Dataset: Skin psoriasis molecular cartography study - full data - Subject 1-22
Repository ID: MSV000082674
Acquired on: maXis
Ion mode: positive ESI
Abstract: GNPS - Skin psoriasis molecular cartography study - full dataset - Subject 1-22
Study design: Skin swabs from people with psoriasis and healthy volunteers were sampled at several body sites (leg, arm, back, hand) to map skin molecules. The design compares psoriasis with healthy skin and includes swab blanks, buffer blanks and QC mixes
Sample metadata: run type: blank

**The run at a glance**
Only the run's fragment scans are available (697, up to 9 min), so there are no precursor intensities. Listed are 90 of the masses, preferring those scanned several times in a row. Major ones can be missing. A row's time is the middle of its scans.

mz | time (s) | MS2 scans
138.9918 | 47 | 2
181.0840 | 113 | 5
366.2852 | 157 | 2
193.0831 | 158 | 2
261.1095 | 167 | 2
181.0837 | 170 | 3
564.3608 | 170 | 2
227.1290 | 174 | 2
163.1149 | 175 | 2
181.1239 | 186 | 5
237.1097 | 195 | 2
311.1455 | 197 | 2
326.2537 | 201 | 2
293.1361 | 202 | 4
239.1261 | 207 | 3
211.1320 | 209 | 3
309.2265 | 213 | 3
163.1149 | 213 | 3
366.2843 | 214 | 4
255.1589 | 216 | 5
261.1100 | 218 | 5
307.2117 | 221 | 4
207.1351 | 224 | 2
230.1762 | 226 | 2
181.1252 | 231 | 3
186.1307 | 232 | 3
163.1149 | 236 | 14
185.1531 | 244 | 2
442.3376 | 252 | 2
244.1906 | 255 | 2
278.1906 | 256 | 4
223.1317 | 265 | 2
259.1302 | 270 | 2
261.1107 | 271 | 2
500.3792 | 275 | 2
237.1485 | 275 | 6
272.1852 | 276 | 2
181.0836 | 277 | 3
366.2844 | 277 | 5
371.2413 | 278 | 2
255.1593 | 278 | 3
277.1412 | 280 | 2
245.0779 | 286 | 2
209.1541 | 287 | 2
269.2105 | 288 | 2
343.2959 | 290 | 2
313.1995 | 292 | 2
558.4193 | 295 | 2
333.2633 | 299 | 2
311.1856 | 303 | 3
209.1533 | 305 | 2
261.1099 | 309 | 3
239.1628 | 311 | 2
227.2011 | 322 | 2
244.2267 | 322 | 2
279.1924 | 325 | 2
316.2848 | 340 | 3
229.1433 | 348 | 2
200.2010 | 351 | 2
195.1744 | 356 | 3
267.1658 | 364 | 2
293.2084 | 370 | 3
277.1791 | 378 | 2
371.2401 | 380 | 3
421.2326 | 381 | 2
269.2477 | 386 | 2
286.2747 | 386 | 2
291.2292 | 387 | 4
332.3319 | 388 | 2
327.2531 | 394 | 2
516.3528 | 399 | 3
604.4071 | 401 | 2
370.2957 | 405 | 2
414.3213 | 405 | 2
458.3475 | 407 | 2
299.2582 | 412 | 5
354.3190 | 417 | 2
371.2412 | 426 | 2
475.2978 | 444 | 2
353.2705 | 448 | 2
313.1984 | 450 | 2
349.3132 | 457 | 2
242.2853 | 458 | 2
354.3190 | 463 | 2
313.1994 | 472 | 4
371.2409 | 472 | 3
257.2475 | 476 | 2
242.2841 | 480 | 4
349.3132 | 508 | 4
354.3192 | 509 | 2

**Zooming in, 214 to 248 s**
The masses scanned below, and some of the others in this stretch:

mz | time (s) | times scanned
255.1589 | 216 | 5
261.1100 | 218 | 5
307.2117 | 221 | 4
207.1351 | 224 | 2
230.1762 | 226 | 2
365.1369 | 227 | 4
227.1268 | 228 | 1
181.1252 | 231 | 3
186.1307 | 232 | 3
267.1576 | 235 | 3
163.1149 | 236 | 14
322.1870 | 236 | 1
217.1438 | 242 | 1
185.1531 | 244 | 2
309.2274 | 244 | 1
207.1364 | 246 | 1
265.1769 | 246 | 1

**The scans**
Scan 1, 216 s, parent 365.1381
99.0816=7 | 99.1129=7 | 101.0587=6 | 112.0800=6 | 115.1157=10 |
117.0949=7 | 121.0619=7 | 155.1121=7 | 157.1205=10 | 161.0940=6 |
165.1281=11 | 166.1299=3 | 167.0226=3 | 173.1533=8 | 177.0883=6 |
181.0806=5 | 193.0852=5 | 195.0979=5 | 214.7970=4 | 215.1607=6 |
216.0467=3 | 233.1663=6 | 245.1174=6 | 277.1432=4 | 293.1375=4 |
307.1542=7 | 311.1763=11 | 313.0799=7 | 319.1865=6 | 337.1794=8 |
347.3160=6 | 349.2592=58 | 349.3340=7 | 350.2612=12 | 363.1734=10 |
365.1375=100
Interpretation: Fragments with one fitting formula: 165.1281 C11H17O+, 99.0816 C6H11O+.

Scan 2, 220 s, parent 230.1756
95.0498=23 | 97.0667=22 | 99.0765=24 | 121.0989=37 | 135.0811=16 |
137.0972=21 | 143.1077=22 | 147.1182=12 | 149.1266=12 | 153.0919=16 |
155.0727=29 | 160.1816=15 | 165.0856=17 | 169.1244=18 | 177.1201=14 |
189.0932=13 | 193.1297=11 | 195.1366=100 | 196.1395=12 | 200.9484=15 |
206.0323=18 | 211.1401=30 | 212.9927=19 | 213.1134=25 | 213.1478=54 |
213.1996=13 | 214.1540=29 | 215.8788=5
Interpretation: Ion formula C12H24NO3+; adduct and structure open. Much of the strong signal is not assigned to this ion.

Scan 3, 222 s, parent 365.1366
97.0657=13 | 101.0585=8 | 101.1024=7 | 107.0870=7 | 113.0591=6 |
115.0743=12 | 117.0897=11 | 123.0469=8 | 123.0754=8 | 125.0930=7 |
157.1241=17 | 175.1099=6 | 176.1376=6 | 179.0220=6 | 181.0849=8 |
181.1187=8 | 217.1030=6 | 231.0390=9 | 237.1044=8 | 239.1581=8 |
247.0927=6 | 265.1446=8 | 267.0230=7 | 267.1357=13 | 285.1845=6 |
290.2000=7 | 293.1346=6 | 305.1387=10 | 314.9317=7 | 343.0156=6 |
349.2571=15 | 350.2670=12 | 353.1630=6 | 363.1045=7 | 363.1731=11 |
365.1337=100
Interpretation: Ion formula probably C20H22NaO5+. Another ion of the same compound would help confirm this.

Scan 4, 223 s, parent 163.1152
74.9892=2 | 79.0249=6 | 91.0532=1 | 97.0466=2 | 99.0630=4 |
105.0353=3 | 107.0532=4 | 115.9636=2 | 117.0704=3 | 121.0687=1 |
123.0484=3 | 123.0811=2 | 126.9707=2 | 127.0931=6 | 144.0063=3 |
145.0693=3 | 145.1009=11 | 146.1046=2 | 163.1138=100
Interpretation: Mass differences fit 2 H2O to 127.0931, C3H6 to 121.0687, C4H8 to 107.0532.

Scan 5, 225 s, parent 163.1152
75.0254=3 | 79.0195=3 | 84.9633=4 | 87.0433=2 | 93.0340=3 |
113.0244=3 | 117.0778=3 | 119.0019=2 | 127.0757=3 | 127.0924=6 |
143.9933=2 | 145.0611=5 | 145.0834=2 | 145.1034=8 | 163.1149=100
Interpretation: Ion formula probably C8H19OS+.

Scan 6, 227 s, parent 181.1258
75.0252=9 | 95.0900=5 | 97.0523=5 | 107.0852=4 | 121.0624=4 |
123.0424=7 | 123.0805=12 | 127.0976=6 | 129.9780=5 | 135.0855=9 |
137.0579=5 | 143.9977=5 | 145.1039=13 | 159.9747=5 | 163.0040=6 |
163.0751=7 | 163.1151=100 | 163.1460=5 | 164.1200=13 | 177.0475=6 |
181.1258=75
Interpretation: Mass differences fit H2O to 163.1151, 2 H2O to 145.1039.

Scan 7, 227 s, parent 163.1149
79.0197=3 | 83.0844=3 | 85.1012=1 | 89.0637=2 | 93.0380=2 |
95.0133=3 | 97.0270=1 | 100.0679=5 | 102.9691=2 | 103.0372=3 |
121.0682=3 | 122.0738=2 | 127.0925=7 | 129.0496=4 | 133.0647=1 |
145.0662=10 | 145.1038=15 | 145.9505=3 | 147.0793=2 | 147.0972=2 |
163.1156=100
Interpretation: Ion formula probably C8H19OS+.

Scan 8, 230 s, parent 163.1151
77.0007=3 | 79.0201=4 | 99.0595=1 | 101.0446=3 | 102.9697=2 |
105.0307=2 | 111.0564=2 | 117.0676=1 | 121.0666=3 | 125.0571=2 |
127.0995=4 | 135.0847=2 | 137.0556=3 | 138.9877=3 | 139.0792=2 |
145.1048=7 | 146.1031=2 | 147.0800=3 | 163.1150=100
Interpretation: Ion formula probably C8H19OS+.

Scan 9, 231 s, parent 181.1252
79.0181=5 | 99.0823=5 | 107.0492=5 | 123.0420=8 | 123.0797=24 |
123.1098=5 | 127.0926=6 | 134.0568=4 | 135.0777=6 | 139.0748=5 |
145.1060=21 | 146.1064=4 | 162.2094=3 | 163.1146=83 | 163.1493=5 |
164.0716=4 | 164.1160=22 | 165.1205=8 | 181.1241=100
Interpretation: Mass differences fit H2O to 163.1146.

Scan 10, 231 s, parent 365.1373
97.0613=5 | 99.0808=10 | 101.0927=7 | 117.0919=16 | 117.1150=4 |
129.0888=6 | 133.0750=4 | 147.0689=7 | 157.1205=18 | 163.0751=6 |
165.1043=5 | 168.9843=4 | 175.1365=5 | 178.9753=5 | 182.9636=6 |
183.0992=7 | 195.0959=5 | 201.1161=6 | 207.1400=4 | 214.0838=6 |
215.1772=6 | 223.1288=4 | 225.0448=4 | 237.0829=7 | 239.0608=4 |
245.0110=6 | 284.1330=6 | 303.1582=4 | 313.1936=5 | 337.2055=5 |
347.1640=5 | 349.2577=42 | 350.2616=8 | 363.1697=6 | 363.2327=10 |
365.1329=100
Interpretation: Fragments with one fitting formula: 117.0919 C6H13O2+.

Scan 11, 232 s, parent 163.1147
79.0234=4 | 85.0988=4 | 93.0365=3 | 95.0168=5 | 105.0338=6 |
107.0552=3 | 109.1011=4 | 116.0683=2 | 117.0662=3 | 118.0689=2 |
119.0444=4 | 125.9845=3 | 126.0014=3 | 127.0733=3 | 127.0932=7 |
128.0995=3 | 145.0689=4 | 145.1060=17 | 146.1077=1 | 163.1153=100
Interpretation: Ion formula probably C8H19OS+. This spectrum alone may not be enough to confirm it.

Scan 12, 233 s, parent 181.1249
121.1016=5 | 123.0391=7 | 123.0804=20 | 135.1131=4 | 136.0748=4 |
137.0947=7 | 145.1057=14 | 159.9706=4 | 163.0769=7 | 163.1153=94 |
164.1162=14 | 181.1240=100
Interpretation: Mass differences fit H2O to 163.1153.

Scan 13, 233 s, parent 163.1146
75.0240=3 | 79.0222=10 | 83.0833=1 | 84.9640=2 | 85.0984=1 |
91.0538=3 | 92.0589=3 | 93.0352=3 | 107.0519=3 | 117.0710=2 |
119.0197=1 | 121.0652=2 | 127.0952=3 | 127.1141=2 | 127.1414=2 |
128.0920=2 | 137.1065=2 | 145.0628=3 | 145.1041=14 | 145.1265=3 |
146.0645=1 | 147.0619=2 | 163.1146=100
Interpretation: Ion formula probably C8H19OS+.

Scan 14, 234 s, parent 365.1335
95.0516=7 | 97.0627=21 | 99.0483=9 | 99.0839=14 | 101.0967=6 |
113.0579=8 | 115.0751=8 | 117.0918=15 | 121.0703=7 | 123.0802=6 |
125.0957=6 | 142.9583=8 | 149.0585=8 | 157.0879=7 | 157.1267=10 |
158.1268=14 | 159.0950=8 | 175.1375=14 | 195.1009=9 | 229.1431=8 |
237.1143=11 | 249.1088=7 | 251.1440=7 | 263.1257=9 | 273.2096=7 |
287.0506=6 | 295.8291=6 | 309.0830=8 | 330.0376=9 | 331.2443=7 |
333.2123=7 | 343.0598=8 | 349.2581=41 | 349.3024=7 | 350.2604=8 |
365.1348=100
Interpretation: Fragments with one fitting formula: 117.0918 C6H13O2+, 101.0967 C6H13O+.

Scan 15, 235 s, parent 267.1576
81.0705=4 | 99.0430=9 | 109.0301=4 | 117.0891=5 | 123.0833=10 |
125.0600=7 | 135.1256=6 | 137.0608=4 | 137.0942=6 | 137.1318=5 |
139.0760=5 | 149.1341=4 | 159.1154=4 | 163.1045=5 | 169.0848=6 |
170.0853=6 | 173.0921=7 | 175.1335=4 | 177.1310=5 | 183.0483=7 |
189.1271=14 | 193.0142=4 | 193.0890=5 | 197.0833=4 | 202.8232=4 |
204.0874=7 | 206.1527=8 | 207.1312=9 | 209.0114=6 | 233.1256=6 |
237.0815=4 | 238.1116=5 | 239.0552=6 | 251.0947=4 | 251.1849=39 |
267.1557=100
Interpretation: Fragments with one fitting formula: 81.0705 C6H9+.

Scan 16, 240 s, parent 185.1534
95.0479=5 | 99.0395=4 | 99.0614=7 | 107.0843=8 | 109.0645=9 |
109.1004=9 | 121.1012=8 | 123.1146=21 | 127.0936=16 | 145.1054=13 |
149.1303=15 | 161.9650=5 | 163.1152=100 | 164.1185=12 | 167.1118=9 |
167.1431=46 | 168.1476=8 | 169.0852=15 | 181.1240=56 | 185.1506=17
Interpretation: C11H21O2+; most likely C11H20O2 as [M+H]+. No structure assigned. Much of the strong signal is not assigned to this ion.

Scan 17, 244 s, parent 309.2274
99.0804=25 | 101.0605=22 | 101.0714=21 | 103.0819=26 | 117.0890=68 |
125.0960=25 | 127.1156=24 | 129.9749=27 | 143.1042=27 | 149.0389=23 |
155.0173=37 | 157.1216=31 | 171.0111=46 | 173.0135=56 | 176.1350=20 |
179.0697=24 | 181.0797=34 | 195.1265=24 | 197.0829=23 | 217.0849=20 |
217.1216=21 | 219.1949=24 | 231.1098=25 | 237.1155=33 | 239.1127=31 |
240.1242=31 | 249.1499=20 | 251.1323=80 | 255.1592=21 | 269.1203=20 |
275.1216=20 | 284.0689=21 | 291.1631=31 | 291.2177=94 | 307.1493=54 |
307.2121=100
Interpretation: Mass differences fit H2O to 291.2177. Fragments with one fitting formula: 101.0714 C4H9N2O+, 101.0605 C5H9O2+.

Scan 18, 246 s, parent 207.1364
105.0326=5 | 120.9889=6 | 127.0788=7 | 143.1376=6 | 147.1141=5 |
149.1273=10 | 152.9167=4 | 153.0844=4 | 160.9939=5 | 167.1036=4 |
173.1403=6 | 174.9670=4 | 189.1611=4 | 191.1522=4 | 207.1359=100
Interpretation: Appears at about the same time as scan 16, and the two masses fit one molecule, C11H20O2, as [M+H]+ there and [M+Na]+ here. The ion is then C11H20NaO2+.

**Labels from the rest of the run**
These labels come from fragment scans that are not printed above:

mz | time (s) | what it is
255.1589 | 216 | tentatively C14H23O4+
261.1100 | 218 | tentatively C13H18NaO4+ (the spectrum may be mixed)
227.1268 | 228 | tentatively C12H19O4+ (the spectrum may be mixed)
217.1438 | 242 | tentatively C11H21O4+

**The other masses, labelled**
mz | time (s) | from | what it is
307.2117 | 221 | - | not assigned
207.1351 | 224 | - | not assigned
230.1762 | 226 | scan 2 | probably C12H24NO3+ (the spectrum may be mixed)
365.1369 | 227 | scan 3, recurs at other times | tentatively C20H22NaO5+ (perhaps background, or a peak's tail)
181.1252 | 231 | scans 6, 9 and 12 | not assigned
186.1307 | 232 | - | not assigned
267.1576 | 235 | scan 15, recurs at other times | not assigned (perhaps background, or a peak's tail)
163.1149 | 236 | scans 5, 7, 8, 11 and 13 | tentatively C8H19OS+
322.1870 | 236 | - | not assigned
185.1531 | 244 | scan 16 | probably C11H20O2 [M+H]+ (the spectrum may be mixed)
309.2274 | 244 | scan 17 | not assigned
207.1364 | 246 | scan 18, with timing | probably [M+Na]+ of the molecule that gives 185.1531 (C11H20O2)
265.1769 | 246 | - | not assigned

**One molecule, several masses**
- At 244 s, 2 masses probably come from one molecule, C11H20O2: 185.1531 [M+H]+ and 207.1364 [M+Na]+.